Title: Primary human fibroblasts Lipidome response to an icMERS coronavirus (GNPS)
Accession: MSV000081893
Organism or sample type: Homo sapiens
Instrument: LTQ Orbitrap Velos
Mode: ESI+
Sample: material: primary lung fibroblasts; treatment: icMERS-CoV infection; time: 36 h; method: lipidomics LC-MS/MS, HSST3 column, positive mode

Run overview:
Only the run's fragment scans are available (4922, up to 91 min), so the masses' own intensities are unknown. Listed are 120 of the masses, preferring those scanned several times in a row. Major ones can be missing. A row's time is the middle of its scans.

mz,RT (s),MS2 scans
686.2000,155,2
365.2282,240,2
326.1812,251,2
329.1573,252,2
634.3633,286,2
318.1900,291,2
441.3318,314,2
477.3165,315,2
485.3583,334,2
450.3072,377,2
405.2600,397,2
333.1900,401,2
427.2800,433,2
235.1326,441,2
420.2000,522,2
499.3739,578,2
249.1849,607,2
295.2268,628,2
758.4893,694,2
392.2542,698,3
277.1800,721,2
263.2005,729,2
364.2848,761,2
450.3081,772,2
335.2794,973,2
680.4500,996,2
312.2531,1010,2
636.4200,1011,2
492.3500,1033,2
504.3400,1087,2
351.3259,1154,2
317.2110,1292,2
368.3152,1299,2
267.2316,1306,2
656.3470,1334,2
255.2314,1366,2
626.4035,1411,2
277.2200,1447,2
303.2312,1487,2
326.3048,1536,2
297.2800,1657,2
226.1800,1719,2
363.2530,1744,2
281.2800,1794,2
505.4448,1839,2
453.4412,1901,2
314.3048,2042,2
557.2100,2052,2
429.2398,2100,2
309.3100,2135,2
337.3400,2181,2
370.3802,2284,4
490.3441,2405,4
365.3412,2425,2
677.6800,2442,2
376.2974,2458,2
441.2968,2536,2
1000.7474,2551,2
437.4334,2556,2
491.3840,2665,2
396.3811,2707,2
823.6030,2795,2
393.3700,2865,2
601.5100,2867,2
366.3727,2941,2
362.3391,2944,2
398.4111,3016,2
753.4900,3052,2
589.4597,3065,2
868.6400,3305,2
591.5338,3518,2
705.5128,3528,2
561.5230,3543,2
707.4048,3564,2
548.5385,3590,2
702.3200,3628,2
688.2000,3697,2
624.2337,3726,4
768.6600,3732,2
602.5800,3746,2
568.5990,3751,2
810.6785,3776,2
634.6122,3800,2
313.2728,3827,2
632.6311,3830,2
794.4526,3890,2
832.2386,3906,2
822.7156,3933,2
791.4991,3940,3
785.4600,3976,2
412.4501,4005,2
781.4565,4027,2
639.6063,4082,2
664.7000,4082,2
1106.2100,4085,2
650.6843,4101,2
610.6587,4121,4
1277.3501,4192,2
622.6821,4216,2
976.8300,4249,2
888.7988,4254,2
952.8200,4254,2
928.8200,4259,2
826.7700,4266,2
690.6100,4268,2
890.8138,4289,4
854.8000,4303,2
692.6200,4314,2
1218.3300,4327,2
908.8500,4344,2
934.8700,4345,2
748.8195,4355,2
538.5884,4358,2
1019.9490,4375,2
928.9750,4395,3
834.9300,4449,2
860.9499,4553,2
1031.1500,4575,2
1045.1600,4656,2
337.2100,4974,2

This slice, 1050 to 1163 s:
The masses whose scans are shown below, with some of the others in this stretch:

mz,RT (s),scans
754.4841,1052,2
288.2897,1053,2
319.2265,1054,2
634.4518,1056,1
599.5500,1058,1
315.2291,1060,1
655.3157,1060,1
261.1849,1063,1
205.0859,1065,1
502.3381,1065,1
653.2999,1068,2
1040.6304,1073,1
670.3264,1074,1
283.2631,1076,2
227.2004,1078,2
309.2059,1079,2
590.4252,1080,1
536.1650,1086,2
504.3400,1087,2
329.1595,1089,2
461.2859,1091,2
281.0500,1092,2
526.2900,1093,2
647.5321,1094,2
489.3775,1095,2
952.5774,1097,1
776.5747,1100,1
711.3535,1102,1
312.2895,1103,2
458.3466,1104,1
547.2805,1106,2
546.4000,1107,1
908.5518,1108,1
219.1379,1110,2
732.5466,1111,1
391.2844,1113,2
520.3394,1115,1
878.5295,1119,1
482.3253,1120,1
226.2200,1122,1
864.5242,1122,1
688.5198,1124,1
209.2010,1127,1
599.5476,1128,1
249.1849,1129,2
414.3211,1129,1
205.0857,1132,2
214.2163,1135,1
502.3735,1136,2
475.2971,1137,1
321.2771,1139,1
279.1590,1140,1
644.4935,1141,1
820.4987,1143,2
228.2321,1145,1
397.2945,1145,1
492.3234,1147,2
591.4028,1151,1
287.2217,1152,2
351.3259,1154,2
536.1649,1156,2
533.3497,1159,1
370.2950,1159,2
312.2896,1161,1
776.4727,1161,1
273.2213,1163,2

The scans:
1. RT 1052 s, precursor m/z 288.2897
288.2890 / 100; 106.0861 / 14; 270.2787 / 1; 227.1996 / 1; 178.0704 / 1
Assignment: Assigned product ions: 270.2787 C17H36NO+, 106.0861 C4H12NO2+. Composition C17H38NO2+; not identified further. (p = 1.00)

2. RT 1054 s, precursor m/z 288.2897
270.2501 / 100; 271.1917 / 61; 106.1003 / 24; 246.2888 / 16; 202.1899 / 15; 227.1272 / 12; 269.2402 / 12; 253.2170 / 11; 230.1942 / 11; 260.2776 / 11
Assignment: Best ion formula, uncertain: C17H38NO2+.

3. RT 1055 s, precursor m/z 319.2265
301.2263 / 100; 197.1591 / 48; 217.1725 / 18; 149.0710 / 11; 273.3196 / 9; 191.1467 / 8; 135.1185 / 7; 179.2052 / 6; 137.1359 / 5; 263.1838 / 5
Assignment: Best ion formula, uncertain: C20H31O3+. Much of the strong signal is not assigned to this ion.

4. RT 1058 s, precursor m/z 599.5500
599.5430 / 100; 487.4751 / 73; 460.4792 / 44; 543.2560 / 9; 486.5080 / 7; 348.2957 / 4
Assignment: Likely inorganic or metal-containing ion. A better scan would help confirm this. (p = 0.78)

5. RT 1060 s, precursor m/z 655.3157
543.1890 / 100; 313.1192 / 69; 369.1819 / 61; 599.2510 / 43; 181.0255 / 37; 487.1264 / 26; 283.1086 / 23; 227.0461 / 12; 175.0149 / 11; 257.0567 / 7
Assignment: Neutral losses: C4H8 to 599.2510. Ranked ion formulas (unconfirmed): C40H44N2NaO5+ 0.14.

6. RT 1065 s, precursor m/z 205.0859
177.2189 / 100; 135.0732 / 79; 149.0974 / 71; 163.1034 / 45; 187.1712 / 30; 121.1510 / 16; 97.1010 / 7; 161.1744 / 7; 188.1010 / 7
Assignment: Composition C12H13O3+; not identified further. A better scan would help confirm this. Much of the strong signal is not assigned to this ion.

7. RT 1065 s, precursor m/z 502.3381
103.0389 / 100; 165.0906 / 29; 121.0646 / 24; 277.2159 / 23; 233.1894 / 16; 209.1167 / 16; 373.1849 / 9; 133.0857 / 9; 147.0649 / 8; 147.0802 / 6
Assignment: Fragments: 277.2159 C18H29O2+, 233.1894 C16H25O+, 209.1167 C12H17O3+, 165.0906 C10H13O2+, 121.0646 C8H9O+, 103.0389 C4H7O3+. [M+NH4]+ of C26H44O8; a weak lead is CC(C)(C)CC(C)(C)c1ccc(OCCOCCOCCOCCOCCOCC(=O)O)cc1 or something close to it. (p = 0.53). Likely class: Benzene and substituted derivatives.
Ranked candidates for C26H44O8 [M+NH4]+:
  39% CC(C)(C)CC(C)(C)c1ccc(OCCOCCOCCOCCOCCOCC(=O)O)cc1
  5% CCCCCC(C)(C)c1ccc(OCCOCCOCCOCCOCCOCC(=O)O)cc1
  4% CCCCCCCCc1ccc(OCCOCCOCCOCCOCCOCC(=O)O)cc1
  52% none of these

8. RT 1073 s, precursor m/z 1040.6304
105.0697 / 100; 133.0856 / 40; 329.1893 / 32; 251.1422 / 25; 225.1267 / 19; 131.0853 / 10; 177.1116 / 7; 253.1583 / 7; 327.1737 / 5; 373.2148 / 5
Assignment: Small ions: 131.0853 C10H11+, 105.0697 C8H9+.

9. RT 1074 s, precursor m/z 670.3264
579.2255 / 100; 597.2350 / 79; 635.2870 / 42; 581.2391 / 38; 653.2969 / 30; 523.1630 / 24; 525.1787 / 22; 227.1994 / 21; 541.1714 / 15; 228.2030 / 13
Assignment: Neutral losses: NH3 to 653.2969, H2O + NH3 to 635.2870.

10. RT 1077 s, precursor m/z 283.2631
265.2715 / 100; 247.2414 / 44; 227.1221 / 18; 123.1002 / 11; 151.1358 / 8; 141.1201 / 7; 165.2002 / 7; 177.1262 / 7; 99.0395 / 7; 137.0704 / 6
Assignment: Neutral losses: 2 H2O to 247.2414. Best ion formula, uncertain: C18H35O2+. Much of the strong signal is not assigned to this ion.

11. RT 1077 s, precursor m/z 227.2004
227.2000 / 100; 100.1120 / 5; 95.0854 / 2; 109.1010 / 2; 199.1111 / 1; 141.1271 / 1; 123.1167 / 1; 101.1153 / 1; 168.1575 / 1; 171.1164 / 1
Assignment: Peaks explained: 141.1271 C9H17O+, 123.1167 C9H15+, 109.1010 C8H13+, 95.0854 C7H11+. Best ion formula, uncertain: C14H27O2+.

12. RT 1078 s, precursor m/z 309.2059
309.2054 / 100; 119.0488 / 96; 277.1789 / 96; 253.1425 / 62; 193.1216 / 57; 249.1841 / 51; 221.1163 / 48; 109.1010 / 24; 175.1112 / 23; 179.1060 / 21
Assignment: Fragments: 277.1789 C17H25O3+, 253.1425 C14H21O4+, 193.1216 C12H17O2+, 119.0488 C8H7O+. Composition C18H29O4+; not identified further. (p = 0.93)

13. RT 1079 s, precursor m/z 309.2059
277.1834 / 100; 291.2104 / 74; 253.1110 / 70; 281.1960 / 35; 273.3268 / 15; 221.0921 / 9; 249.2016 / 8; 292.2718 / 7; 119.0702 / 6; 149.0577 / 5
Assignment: Composition C18H29O4+; not identified further. A better scan would help confirm this. Much of the strong signal is not assigned to this ion.

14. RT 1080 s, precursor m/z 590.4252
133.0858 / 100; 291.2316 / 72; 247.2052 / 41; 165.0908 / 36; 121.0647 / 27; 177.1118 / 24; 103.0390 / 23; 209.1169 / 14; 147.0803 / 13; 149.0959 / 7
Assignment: Peaks explained: 291.2316 C19H31O2+, 247.2052 C17H27O+, 209.1169 C12H17O3+, 165.0908 C10H13O2+, 121.0647 C8H9O+, 103.0390 C4H7O3+. [M+NH4]+ of C31H56O9; a weak lead is CCCCCCCCCc1ccc(OCCOCCOCCOCCOCCOCCOCCOCCO)cc1 or something close to it. (p = 0.52).
Ranked candidates for C31H56O9 [M+NH4]+:
  13% CCCCCCCCCc1ccc(OCCOCCOCCOCCOCCOCCOCCOCCO)cc1
  11% CCCCCCC(C)(C)c1ccc(OCCOCCOCCOCCOCCOCCOCCOCCO)cc1
  76% none of these

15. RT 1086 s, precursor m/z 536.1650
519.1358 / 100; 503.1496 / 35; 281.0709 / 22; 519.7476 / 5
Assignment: Likely siloxane background ion. A better scan would help confirm this. (p = 0.93)

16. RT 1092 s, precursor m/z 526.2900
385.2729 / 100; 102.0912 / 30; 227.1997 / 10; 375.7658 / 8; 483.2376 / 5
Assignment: Fragments: 227.1997 C14H27O2+, 102.0912 C5H12NO+. Lipid: LPE 22:6 (C27H44NO7P, [M+H]+).

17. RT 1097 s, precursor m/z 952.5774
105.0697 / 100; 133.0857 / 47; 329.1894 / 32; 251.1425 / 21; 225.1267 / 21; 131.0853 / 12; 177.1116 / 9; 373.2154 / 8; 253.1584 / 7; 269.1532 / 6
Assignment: Small ions: 131.0853 C10H11+, 105.0697 C8H9+.

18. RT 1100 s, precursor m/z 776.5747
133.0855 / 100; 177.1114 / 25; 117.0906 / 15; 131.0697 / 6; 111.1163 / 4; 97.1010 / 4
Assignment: Assigned product ions: 177.1114 C8H17O4+, 133.0855 C6H13O3+, 117.0906 C6H13O2+. [M+NH4]+ of C38H78O14; a weak lead is CCCCCCCCCCCCOCCOCCOCCOCCOCCOCCOCCOCCOCCOCCOCCOCCOCCO or something close to it. (p = 0.52). Likely class: Organooxygen compounds.
Ranked candidates for C38H78O14 [M+NH4]+:
  34% CCCCCCCCCCCCOCCOCCOCCOCCOCCOCCOCCOCCOCCOCCOCCOCCOCCO
  66% none of these

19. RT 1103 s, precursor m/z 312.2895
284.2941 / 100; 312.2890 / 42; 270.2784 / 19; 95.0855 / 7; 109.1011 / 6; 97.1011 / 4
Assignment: Assigned product ions: 284.2941 C18H38NO+, 270.2784 C17H36NO+, 109.1011 C8H13+, 95.0855 C7H11+. Likely formula C19H37NO2 ([M+H]+, ion C19H38NO2+). (p = 0.72).
Ranked candidates for C19H37NO2 [M+H]+:
  12% N-formyloctadecanamide, CCCCCCCCCCCCCCCCCC(=O)NC=O
  88% none of these

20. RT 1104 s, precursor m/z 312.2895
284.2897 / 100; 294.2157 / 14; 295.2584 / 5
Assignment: Composition C19H38NO2+; not identified further. A better scan would help confirm this. Much of the strong signal is not assigned to this ion.

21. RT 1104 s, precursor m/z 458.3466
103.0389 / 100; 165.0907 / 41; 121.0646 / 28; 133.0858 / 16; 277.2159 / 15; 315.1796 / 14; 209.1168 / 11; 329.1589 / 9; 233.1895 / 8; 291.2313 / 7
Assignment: Fragment formulas: 315.1796 C16H27O6+, 233.1895 C16H25O+, 209.1168 C12H17O3+, 165.0907 C10H13O2+, 121.0646 C8H9O+, 103.0389 C4H7O3+. [M+NH4]+ of C25H44O6; a weak lead is CCCCCCC(C)(C)c1ccc(OCCOCCOCCOCCOCCO)cc1 or something close to it. (p = 0.51).
Ranked candidates for C25H44O6 [M+NH4]+:
  22% CCCCCCC(C)(C)c1ccc(OCCOCCOCCOCCOCCO)cc1
  16% CCCCCCCCCc1ccc(OCCOCCOCCOCCOCCO)cc1
  62% none of these

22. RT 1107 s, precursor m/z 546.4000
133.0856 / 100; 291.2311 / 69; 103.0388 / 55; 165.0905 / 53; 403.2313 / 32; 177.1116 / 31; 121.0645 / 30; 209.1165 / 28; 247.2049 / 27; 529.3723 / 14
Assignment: Neutral losses: NH3 to 529.3723. Assigned ions: 291.2311 C19H31O2+, 103.0388 C4H7O3+. [M+NH4]+ of C29H52O8; a weak lead is CCCCCCCCCc1ccc(OCCOCCOCCOCCOCCOCCOCCO)cc1 or something close to it. (p = 0.51).
Ranked candidates for C29H52O8 [M+NH4]+:
  11% CCCCCCCCCc1ccc(OCCOCCOCCOCCOCCOCCOCCO)cc1
  11% CCCCCCC(C)(C)c1ccc(OCCOCCOCCOCCOCCOCCOCCO)cc1
  78% none of these

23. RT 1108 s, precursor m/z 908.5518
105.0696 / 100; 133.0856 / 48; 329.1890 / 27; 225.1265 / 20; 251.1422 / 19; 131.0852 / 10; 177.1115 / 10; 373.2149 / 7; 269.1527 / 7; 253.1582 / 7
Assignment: Small ions: 131.0852 C10H11+, 105.0696 C8H9+.

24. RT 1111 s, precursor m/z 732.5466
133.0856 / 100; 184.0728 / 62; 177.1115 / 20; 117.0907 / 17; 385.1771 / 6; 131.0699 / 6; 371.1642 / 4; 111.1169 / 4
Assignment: Ranked ion formulas (unconfirmed): C40H79NO8P+ 0.20.

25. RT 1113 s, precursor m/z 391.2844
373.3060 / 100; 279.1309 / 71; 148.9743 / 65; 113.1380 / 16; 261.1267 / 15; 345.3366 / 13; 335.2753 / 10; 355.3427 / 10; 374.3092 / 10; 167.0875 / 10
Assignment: Best ion formula, uncertain: C24H39O4+. A better scan would help confirm this. Much of the strong signal is not assigned to this ion.

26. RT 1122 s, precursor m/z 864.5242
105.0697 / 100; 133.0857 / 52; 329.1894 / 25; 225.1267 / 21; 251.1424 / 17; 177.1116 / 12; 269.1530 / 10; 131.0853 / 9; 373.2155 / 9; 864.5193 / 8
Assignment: Small ions: 131.0853 C10H11+, 105.0697 C8H9+.

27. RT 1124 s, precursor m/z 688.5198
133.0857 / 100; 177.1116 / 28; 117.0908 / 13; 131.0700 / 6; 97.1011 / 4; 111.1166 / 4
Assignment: Assigned product ions: 177.1116 C8H17O4+, 133.0857 C6H13O3+, 117.0908 C6H13O2+. [M+NH4]+ of C34H70O12; a weak lead is CCCCCCCCCCCCOCCOCCOCCOCCOCCOCCOCCOCCOCCOCCOCCO or something close to it. (p = 0.53).
Ranked candidates for C34H70O12 [M+NH4]+:
  40% CCCCCCCCCCCCOCCOCCOCCOCCOCCOCCOCCOCCOCCOCCOCCO
  60% none of these

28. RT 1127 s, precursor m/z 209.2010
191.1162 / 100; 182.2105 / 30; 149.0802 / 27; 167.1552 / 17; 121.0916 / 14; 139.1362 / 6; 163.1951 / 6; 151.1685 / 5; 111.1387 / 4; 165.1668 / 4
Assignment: Neutral losses: C3H6 to 167.1552. Composition C13H25N2+; not identified further. A better scan would help confirm this. Much of the strong signal is not assigned to this ion.

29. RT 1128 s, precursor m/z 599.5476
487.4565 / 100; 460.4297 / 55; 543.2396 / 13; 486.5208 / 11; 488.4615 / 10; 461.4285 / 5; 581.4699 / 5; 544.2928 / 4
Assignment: Likely formula C35H66N8 ([M+H]+, ion C35H67N8+). A better scan would help confirm this. (p = 0.82).
Ranked candidates for C35H66N8 [M+H]+:
  20% CC(C)(C)CC(C)(C)Nc1nc2nc(n1)N(C1CC(C)(C)NC(C)(C)C1)CCCCCCN2C1CC(C)(C)NC(C)(C)C1
  5% Cc1nc(NC2CCCCC2)nc(N(CCCCCCN(C)C2CC(C)(C)NC(C)(C)C2)C2CC(C)(C)NC(C)(C)C2)n1
  75% none of these

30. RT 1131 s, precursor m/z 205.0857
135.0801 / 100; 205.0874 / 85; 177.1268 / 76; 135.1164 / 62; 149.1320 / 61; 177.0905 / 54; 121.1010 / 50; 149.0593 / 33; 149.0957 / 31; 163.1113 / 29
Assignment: Neutral losses: CO to 177.0905. Fragment formulas: 177.0905 C11H13O2+, 149.0593 C9H9O2+, 135.0801 C9H11O+, 121.1010 C9H13+. Composition C12H13O3+; not identified further.

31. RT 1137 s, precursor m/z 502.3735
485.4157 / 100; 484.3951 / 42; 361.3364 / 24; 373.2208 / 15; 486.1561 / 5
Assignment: Composition C27H52NO7+; not identified further. A better scan would help confirm this. Much of the strong signal is not assigned to this ion.

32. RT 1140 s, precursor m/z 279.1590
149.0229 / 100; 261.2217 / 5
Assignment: Tentative: Dibutyl phthalate (C16H22O4, [M+H]+), CCCCOC(=O)c1ccccc1C(=O)OCCCC, or a close isomer.

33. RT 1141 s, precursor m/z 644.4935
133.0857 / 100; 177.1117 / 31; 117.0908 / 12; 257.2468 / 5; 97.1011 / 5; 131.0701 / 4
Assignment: Fragments: 177.1117 C8H17O4+, 133.0857 C6H13O3+. [M+NH4]+ of C32H66O11; a weak lead is CCCCCCCCCCCCOCCOCCOCCOCCOCCOCCOCCOCCOCCOCCO or something close to it. (p = 0.53).
Ranked candidates for C32H66O11 [M+NH4]+:
  40% CCCCCCCCCCCCOCCOCCOCCOCCOCCOCCOCCOCCOCCOCCO
  60% none of these

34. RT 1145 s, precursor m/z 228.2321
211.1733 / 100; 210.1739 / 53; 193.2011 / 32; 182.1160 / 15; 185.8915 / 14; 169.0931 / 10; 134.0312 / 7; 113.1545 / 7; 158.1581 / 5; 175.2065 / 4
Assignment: Best ion formula, uncertain: C14H30NO+. A better scan would help confirm this. Much of the strong signal is not assigned to this ion.

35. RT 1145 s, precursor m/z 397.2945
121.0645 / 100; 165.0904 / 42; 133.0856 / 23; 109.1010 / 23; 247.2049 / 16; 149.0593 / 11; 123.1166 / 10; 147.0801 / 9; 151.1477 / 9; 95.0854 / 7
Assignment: Fragments: 247.2049 C17H27O+, 165.0904 C10H13O2+, 121.0645 C8H9O+, 109.1010 C8H13+. [M+H]+ of C23H40O5; a weak lead is nonoxynol 4, CCCCCCCCCc1ccc(OCCOCCOCCOCCO)cc1 or something close to it. (p = 0.51)

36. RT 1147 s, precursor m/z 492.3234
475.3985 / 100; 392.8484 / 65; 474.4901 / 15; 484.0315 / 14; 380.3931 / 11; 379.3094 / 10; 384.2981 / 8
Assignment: Composition C28H47NO4P+; not identified further. Another ion of the same compound would help confirm this. Much of the strong signal is not assigned to this ion.

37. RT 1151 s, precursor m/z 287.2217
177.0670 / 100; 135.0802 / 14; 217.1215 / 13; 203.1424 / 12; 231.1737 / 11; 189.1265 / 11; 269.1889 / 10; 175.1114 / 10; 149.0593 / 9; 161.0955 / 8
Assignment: No confident match or formula.

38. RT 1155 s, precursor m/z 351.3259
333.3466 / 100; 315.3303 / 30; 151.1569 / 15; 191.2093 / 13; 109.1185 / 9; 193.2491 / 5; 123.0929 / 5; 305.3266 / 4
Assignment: Best ion formula, uncertain: C23H43O2+. A better scan would help confirm this. Much of the strong signal is not assigned to this ion.

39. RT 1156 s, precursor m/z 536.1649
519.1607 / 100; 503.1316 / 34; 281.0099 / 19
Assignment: Likely siloxane background ion. A better scan would help confirm this. (p = 0.93)

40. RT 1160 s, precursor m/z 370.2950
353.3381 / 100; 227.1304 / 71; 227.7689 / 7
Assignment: Composition C21H40NO4+; not identified further. A better scan would help confirm this. Much of the strong signal is not assigned to this ion.

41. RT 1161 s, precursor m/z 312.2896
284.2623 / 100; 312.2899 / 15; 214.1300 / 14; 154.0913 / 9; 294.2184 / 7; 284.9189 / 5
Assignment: Best ion formula, uncertain: C19H38NO2+. Much of the strong signal is not assigned to this ion.

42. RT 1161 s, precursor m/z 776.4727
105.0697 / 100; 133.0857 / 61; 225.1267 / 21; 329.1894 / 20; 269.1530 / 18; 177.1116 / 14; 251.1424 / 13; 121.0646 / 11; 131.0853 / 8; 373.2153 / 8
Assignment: Small ions: 131.0853 C10H11+, 105.0697 C8H9+.

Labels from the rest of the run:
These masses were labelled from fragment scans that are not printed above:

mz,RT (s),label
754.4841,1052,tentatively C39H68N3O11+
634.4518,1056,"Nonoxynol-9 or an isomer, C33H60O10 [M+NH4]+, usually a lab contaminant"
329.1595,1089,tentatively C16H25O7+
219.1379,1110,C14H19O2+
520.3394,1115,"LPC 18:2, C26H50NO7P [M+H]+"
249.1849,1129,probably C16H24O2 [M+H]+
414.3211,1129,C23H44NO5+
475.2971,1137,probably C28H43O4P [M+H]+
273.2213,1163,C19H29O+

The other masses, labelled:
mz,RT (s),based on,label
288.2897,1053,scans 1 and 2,C17H38NO2+
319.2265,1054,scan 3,tentatively C20H31O3+ (the spectrum may be mixed)
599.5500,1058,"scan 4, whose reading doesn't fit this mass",unassigned
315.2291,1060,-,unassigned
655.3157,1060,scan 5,unassigned
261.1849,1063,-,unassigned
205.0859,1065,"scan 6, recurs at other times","probably C12H13O3+ (the spectrum may be mixed) (perhaps background, or a peak's tail)"
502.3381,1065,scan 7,"tentatively CC(C)(C)CC(C)(C)c1ccc(OCCOCCOCCOCCOCCOCC(=O)O)cc1 or an isomer, C26H44O8 [M+NH4]+, usually a lab contaminant"
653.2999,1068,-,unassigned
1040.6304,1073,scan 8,unassigned
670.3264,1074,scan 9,unassigned
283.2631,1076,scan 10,tentatively C18H35O2+ (the spectrum may be mixed)
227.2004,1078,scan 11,tentatively C14H27O2+
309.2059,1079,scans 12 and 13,C18H29O4+
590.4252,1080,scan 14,"tentatively CCCCCCCCCc1ccc(OCCOCCOCCOCCOCCOCCOCCOCCO)cc1 or an isomer, C31H56O9 [M+NH4]+, usually a lab contaminant"
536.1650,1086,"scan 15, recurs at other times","probably a siloxane background ion (perhaps background, or a peak's tail)"
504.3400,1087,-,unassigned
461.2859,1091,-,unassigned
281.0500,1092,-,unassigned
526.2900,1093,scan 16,"LPE 22:6, C27H44NO7P [M+H]+"
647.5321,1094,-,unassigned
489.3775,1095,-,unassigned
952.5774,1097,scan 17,unassigned
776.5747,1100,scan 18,"tentatively CCCCCCCCCCCCOCCOCCOCCOCCOCCOCCOCCOCCOCCOCCOCCOCCOCCO or an isomer, C38H78O14 [M+NH4]+, usually a lab contaminant"
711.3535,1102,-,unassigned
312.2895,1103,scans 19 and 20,probably C19H37NO2 [M+H]+
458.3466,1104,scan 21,"tentatively CCCCCCC(C)(C)c1ccc(OCCOCCOCCOCCOCCO)cc1 or an isomer, C25H44O6 [M+NH4]+, usually a lab contaminant"
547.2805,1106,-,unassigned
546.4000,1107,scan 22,"tentatively CCCCCCCCCc1ccc(OCCOCCOCCOCCOCCOCCOCCO)cc1 or an isomer, C29H52O8 [M+NH4]+, usually a lab contaminant"
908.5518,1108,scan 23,unassigned
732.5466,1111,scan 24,unassigned
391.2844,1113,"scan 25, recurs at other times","tentatively C24H39O4+ (the spectrum may be mixed) (perhaps background, or a peak's tail)"
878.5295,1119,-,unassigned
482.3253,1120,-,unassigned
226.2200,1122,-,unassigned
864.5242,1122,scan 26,unassigned
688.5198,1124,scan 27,"tentatively CCCCCCCCCCCCOCCOCCOCCOCCOCCOCCOCCOCCOCCOCCOCCO or an isomer, C34H70O12 [M+NH4]+, usually a lab contaminant"
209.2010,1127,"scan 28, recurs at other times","probably C13H25N2+ (the spectrum may be mixed) (perhaps background, or a peak's tail)"
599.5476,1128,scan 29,probably C35H66N8 [M+H]+
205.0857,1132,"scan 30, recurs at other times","probably C12H13O3+ (perhaps background, or a peak's tail)"
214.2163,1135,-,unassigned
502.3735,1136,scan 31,probably C27H52NO7+ (the spectrum may be mixed)
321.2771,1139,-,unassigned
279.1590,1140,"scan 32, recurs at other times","tentatively Dibutyl phthalate or an isomer, C16H22O4 [M+H]+, usually a lab contaminant (perhaps background, or a peak's tail)"
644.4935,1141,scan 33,"tentatively CCCCCCCCCCCCOCCOCCOCCOCCOCCOCCOCCOCCOCCOCCO or an isomer, C32H66O11 [M+NH4]+, usually a lab contaminant"
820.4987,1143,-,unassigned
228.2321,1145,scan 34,tentatively C14H30NO+ (the spectrum may be mixed)
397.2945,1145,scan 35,"tentatively nonoxynol 4 or an isomer, C23H40O5 [M+H]+, usually a lab contaminant"
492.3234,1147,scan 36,probably C28H47NO4P+ (the spectrum may be mixed)
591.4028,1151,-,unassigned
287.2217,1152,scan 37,unassigned
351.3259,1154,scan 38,tentatively C23H43O2+ (the spectrum may be mixed)
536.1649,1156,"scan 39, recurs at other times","probably a siloxane background ion (perhaps background, or a peak's tail)"
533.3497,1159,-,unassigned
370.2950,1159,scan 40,probably C21H40NO4+ (the spectrum may be mixed)
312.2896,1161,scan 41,tentatively C19H38NO2+ (the spectrum may be mixed)
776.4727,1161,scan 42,unassigned